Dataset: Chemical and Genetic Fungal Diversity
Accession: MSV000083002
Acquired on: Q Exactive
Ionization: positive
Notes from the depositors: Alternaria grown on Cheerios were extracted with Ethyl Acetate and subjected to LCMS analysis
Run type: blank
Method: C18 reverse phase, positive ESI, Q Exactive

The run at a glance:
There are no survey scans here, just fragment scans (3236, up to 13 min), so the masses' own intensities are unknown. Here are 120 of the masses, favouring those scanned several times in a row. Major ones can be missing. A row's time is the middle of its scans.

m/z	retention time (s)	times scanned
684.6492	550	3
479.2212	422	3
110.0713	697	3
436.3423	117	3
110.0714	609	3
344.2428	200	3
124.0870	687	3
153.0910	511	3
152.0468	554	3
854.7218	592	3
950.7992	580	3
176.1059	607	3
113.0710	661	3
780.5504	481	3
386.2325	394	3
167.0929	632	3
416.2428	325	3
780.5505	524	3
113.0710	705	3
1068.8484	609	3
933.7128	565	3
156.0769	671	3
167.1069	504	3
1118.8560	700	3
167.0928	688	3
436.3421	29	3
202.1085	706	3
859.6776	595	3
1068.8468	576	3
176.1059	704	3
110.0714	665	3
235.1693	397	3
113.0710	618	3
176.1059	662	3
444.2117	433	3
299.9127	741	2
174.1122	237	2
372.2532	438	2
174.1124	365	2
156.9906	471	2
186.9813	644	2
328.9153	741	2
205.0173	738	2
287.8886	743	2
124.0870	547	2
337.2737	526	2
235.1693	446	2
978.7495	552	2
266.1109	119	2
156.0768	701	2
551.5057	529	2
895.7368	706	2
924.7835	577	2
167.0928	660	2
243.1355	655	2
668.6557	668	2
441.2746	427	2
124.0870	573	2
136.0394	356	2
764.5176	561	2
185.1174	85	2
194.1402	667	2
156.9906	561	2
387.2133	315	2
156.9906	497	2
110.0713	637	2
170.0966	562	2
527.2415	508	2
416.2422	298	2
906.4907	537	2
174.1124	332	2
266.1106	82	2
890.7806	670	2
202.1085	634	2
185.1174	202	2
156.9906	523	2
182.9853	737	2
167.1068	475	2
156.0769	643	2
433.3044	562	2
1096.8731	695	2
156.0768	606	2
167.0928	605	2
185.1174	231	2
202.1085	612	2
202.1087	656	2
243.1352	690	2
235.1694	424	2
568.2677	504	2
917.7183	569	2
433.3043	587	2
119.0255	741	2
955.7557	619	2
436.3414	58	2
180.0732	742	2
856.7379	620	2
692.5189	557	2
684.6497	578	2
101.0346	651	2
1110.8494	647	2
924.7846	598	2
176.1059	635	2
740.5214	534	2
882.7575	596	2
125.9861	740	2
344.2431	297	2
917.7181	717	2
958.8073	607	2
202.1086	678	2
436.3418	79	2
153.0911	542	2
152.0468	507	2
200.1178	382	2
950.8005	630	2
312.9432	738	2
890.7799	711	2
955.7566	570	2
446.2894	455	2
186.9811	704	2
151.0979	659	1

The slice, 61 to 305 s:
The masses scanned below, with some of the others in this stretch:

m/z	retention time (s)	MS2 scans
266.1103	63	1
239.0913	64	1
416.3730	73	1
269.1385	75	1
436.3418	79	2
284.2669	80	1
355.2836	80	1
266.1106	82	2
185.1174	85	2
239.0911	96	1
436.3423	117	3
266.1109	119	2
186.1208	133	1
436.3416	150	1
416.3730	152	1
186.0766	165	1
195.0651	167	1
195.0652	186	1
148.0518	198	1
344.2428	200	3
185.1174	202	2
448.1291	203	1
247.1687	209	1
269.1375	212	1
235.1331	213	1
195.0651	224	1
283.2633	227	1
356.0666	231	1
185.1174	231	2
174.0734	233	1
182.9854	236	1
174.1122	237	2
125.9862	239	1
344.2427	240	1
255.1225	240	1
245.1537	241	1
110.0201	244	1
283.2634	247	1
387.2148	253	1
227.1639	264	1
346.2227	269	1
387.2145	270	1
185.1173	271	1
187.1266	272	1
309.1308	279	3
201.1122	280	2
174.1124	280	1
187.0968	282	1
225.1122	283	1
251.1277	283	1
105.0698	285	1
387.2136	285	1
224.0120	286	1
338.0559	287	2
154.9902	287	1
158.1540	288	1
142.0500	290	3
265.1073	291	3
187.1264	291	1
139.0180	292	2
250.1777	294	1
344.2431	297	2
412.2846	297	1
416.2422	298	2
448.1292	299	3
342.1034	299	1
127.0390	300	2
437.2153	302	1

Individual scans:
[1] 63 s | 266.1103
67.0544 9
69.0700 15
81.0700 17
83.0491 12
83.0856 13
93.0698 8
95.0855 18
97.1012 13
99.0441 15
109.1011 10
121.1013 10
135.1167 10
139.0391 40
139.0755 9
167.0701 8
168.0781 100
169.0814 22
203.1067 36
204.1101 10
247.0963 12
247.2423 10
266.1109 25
Likely formula C14H16O5 ([M+H]+, ion C14H17O5+). The selected precursor is its M+1 isotope peak. Estimated probability 0.86.

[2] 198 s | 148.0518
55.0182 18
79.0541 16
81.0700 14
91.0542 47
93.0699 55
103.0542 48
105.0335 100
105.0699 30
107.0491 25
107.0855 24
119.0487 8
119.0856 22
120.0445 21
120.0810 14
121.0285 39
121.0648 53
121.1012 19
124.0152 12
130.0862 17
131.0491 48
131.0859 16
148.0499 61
Small ions: 119.0487 C8H7O+, 107.0491 C7H7O+, 103.0542 C8H7+, 91.0542 C7H7+, 81.0700 C6H9+, 79.0541 C6H7+, 55.0182 C3H3O+.

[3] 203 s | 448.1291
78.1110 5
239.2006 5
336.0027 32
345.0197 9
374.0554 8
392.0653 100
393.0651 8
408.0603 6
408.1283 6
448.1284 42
Likely metal adduct ion. Estimated probability 0.50.

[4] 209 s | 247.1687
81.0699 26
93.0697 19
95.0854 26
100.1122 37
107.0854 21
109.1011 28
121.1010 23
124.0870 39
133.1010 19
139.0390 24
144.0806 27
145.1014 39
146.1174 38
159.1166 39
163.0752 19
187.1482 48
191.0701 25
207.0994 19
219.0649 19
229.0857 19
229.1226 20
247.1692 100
Best ion formula, uncertain: C16H23O2+. Estimated probability 0.57.
Peaks: 81.0699: C6H9+; 93.0697: C7H9+; 95.0854: C7H11+; 107.0854: C8H11+; 109.1011: C8H13+; 121.1010: C9H13+; 133.1010: C10H13+; 145.1014: C11H13+; 159.1166: C12H15+; 163.0752: C10H11O2+; 187.1482: C14H19+; 247.1692: C16H23O2+ (precursor)

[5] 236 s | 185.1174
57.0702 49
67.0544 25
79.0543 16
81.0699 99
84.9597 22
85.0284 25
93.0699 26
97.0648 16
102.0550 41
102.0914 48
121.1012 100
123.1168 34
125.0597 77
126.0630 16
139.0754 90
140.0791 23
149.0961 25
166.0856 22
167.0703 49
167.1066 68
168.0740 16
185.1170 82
Likely formula C10H16O3 ([M+H]+, ion C10H17O3+). Estimated probability 0.88.
Peaks: 57.0702: C4H9+; 67.0544: C5H7+; 79.0543: C6H7+; 81.0699: C6H9+; 85.0284: C4H5O2+; 93.0699: C7H9+; 97.0648: C6H9O+; 121.1012: C9H13+; 123.1168: C9H15+; 125.0597: C7H9O2+; 139.0754: C8H11O2+; 149.0961: C10H13O+; 167.1066: C10H15O2+; 185.1170: C10H17O3+ (precursor)

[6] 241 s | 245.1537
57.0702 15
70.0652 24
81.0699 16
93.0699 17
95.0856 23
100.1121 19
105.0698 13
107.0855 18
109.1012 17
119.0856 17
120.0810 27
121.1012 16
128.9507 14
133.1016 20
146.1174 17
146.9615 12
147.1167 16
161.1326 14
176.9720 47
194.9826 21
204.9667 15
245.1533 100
Small ions: 161.1326 C12H17+, 147.1167 C11H15+, 133.1016 C10H13+, 121.1012 C9H13+, 119.0856 C9H11+, 109.1012 C8H13+, 107.0855 C8H11+, 105.0698 C8H9+, 100.1121 C6H14N+, 95.0856 C7H11+, 93.0699 C7H9+, 81.0699 C6H9+, 70.0652 C4H8N+, 57.0702 C4H9+.

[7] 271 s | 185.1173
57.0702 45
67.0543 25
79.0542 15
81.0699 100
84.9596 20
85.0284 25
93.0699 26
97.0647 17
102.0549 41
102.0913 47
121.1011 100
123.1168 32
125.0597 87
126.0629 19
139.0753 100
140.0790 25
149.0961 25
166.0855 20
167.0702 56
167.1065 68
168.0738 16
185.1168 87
Likely formula C10H16O3 ([M+H]+, ion C10H17O3+). Estimated probability 0.88.
Peaks: 57.0702: C4H9+; 67.0543: C5H7+; 79.0542: C6H7+; 81.0699: C6H9+; 85.0284: C4H5O2+; 93.0699: C7H9+; 97.0647: C6H9O+; 121.1011: C9H13+; 123.1168: C9H15+; 125.0597: C7H9O2+; 139.0753: C8H11O2+; 149.0961: C10H13O+; 167.1065: C10H15O2+; 185.1168: C10H17O3+ (precursor)

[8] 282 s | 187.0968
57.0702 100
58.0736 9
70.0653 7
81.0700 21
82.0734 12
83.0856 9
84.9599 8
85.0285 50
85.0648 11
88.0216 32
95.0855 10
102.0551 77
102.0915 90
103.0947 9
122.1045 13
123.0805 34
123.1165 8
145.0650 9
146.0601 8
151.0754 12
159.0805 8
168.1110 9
Best ion formula, uncertain: C9H15O4+. Estimated probability 0.61.
Peaks: 57.0702: C4H9+; 81.0700: C6H9+; 83.0856: C6H11+; 85.0285: C4H5O2+; 85.0648: C5H9O+; 95.0855: C7H11+; 123.0805: C8H11O+; 151.0754: C9H11O2+

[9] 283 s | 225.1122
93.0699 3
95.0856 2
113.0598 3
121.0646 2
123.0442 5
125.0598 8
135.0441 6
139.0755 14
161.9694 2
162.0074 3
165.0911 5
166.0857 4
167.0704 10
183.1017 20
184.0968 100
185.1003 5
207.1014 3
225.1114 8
Likely formula C12H16O4 ([M+H]+, ion C12H17O4+). Much of the strong signal is not assigned to this ion.

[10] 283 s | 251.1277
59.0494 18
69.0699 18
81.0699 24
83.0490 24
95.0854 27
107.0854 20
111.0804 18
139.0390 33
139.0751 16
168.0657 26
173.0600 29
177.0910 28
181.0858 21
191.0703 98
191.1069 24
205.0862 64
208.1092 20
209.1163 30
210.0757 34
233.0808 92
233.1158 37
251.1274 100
Likely formula C14H18O4 ([M+H]+, ion C14H19O4+). Estimated probability 0.85.
Peaks: 59.0494: C3H7O+; 69.0699: C5H9+; 81.0699: C6H9+; 83.0490: C5H7O+; 95.0854: C7H11+; 107.0854: C8H11+; 111.0804: C7H11O+; 139.0390: C7H7O3+; 139.0751: C8H11O2+; 173.0600: C11H9O2+; 177.0910: C11H13O2+; 181.0858: C10H13O3+; 191.0703: C11H11O3+; 191.1069: C12H15O2+; 205.0862: C12H13O3+; 208.1092: C12H16O3+•; 209.1163: C12H17O3+; 251.1274: C14H19O4+ (precursor)

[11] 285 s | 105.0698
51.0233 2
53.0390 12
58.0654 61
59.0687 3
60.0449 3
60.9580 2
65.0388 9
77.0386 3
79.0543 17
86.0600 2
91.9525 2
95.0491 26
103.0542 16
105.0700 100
The ion is C8H9+.

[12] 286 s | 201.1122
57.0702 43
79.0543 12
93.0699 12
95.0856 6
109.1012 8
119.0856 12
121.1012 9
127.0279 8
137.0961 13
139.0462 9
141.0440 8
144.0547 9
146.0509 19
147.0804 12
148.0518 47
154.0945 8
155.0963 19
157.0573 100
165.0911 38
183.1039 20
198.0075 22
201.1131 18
Likely formula C10H16O4 ([M+H]+, ion C10H17O4+).

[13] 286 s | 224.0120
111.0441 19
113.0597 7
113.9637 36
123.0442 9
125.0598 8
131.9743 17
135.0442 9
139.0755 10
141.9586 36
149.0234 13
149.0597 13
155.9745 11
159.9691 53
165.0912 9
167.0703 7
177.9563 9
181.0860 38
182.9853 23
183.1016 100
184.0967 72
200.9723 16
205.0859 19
Reads as iron adduct ion (FeC7H10N3O2+). Estimated probability 0.90.

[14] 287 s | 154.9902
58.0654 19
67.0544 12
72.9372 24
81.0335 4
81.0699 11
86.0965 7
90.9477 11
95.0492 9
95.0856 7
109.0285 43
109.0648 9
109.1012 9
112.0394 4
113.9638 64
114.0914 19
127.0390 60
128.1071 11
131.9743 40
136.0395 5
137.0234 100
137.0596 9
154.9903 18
Reads as iron adduct ion (FeC4H7N2O+). This scan alone may not settle the call. Estimated probability 0.91.

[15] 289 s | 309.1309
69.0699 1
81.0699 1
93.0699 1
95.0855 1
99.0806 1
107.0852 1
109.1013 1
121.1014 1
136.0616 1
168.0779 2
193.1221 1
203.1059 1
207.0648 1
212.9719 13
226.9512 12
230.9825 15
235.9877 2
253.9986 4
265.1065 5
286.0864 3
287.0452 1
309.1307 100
Best ion formula, uncertain: C14H22NaO6+. This scan alone may not settle the call.

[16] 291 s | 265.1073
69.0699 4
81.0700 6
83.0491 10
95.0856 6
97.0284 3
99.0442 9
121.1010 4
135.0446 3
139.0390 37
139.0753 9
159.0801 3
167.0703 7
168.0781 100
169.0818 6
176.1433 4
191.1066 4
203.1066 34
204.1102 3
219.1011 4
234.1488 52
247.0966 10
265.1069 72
[M+H]+ of C14H16O5; a weak lead is COc1cc(C(C)C2OC(=O)C=C2C)oc(=O)c1C or something close to it. Estimated probability 0.50.
Possible structures for C14H16O5 [M+H]+ (probability): 0.31 COc1cc(C(C)C2OC(=O)C=C2C)oc(=O)c1C; 0.69 other
Peaks: 69.0699: C5H9+; 81.0700: C6H9+; 83.0491: C5H7O+; 95.0856: C7H11+; 99.0442: C5H7O2+; 121.1010: C9H13+; 139.0390: C7H7O3+; 139.0753: C8H11O2+; 167.0703: C9H11O3+; 168.0781: C9H12O3+•; 203.1066: C13H15O2+; 247.0966: C14H15O4+; 265.1069: C14H17O5+ (precursor)

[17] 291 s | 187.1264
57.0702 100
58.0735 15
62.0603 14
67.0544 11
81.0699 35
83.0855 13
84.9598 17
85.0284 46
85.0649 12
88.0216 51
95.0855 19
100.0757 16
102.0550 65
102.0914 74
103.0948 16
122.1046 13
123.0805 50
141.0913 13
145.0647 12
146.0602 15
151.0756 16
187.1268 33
Best ion formula, uncertain: C9H19N2S+. The call may need more than this one scan. Much of the strong signal is not assigned to this ion.

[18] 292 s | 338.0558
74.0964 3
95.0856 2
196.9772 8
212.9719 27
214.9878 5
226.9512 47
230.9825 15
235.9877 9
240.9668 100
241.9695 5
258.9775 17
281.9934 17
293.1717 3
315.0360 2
Likely inorganic or metal-containing ion. Estimated probability 0.80.

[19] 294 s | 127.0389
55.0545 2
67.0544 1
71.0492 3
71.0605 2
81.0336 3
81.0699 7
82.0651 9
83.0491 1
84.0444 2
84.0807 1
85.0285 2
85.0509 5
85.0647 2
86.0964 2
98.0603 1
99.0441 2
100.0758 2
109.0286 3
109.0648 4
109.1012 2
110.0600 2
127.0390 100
Losses from the precursor: H2O to 109.0286, CO to 99.0441, C2H2O to 85.0285, CH2O2 to 81.0336. Small ions: 109.0286 C6H5O2+, 99.0441 C5H7O2+, 85.0285 C4H5O2+, 83.0491 C5H7O+, 81.0336 C5H5O+, 71.0492 C4H7O+, 67.0544 C5H7+, 55.0545 C4H7+.

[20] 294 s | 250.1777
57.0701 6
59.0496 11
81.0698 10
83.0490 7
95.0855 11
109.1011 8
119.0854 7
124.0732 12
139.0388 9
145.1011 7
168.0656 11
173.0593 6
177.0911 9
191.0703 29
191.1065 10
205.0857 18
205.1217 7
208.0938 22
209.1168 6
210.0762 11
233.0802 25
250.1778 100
The ion is C13H25NNaO2+. Another ion of the same compound would help confirm this.

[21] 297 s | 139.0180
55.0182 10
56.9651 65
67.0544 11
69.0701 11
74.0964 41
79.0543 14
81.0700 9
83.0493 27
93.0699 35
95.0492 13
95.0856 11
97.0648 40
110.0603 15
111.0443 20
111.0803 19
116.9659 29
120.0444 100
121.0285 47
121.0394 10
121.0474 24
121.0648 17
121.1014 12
Reads as calcium adduct ion (CaC4H7N2O+). This scan alone may not settle the call. Estimated probability 0.77.

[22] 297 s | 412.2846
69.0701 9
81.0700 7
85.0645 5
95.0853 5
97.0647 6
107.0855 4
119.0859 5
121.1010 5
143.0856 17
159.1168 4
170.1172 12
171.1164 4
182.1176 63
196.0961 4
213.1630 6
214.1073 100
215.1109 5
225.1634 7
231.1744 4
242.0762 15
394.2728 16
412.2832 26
The ion is C26H38NO3+.

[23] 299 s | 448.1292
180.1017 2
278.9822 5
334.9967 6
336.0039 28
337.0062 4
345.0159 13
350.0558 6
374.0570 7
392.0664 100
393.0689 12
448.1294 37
Likely metal adduct ion. Estimated probability 0.50.

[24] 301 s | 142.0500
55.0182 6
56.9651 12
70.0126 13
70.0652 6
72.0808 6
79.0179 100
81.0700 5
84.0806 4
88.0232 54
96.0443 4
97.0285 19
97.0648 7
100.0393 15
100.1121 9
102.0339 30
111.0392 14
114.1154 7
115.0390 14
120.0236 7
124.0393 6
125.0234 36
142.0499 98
Best ion formula, uncertain: C6H8NO3+. Estimated probability 0.56.
Peaks: 55.0182: C3H3O+; 70.0652: C4H8N+; 79.0179: C5H3O+; 96.0443: C5H6NO+; 97.0285: C5H5O2+; 100.0393: C4H6NO2+; 115.0390: C5H7O3+; 124.0393: C6H6NO2+; 125.0234: C6H5O3+; 142.0499: C6H8NO3+ (precursor)

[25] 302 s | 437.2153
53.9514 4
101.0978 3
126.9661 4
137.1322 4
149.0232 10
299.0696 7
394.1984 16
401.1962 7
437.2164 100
Best ion formula, uncertain: C21H34NaO8+. This scan alone may not settle the call.

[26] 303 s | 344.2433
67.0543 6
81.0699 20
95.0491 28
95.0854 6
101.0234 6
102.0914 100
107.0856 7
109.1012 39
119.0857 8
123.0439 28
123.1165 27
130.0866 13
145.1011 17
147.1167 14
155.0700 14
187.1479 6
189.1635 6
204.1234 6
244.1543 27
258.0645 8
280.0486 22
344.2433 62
Best ion formula, uncertain: C18H34NO5+. Estimated probability 0.61.
Peaks: 67.0543: C5H7+; 81.0699: C6H9+; 95.0491: C6H7O+; 95.0854: C7H11+; 101.0234: C4H5O3+; 102.0914: C5H12NO+; 107.0856: C8H11+; 109.1012: C8H13+; 119.0857: C9H11+; 123.0439: C7H7O2+; 123.1165: C9H15+; 130.0866: C6H12NO2+; 145.1011: C11H13+; 147.1167: C11H15+; 155.0700: C8H11O3+; 187.1479: C14H19+; 189.1635: C14H21+; 204.1234: C9H18NO4+; 244.1543: C12H22NO4+; 344.2433: C18H34NO5+ (precursor)

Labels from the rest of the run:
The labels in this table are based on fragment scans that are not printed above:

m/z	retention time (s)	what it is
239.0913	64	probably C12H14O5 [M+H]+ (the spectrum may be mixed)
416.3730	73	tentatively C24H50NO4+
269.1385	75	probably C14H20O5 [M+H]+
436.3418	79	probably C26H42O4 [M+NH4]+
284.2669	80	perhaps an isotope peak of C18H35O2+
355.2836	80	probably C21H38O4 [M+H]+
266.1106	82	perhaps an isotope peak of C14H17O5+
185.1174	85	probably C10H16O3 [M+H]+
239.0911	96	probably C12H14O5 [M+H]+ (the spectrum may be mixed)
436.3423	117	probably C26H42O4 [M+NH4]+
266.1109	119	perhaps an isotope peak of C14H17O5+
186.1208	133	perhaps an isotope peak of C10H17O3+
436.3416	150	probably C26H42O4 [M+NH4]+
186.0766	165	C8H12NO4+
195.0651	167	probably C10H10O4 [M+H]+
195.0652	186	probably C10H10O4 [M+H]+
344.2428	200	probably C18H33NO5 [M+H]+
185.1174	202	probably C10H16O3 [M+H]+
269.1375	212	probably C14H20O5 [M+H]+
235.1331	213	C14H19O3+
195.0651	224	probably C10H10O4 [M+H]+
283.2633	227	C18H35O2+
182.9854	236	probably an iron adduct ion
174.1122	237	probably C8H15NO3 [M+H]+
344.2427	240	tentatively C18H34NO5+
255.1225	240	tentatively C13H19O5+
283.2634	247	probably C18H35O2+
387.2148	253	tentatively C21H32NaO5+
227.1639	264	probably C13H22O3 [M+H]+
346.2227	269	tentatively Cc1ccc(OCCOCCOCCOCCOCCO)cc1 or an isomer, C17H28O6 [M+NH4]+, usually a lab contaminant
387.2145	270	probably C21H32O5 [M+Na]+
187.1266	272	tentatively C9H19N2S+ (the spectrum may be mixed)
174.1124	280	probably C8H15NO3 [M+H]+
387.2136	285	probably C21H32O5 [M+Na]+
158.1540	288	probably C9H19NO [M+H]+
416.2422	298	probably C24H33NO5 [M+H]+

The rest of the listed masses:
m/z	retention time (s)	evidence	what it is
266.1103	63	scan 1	perhaps an isotope peak of C14H17O5+
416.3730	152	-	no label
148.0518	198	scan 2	no label
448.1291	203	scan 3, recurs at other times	probably a metal adduct ion (perhaps background, or a peak's tail)
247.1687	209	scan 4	tentatively C16H23O2+
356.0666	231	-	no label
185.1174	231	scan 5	probably C10H16O3 [M+H]+
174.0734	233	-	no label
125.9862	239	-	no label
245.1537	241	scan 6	no label
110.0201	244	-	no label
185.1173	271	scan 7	probably C10H16O3 [M+H]+
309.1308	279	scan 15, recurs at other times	tentatively C14H22NaO6+ (perhaps background, or a peak's tail)
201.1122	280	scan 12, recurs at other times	probably C10H16O4 [M+H]+ (perhaps background, or a peak's tail)
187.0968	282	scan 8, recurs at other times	tentatively C9H15O4+ (perhaps background, or a peak's tail)
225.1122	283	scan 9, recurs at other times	probably C12H16O4 [M+H]+ (the spectrum may be mixed) (perhaps background, or a peak's tail)
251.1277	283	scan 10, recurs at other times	probably C14H18O4 [M+H]+ (perhaps background, or a peak's tail)
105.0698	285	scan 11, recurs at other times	probably C8H9+ (perhaps background, or a peak's tail)
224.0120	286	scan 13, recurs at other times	probably an iron adduct ion (perhaps background, or a peak's tail)
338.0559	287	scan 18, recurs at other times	probably an inorganic or metal-containing ion (perhaps background, or a peak's tail)
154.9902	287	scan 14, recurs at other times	probably an iron adduct ion (perhaps background, or a peak's tail)
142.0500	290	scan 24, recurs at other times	tentatively C6H8NO3+ (perhaps background, or a peak's tail)
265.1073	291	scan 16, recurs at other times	tentatively COc1cc(C(C)C2OC(=O)C=C2C)oc(=O)c1C or an isomer, C14H16O5 [M+H]+ (perhaps background, or a peak's tail)
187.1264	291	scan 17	tentatively C9H19N2S+ (the spectrum may be mixed)
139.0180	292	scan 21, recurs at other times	probably a calcium adduct ion (perhaps background, or a peak's tail)
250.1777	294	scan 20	probably C13H25NNaO2+
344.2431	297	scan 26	tentatively C18H34NO5+
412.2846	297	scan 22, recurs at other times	probably C26H38NO3+ (perhaps background, or a peak's tail)
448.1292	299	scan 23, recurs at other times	probably a metal adduct ion (perhaps background, or a peak's tail)
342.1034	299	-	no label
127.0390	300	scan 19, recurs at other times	no label (perhaps background, or a peak's tail)
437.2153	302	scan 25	tentatively C21H34NaO8+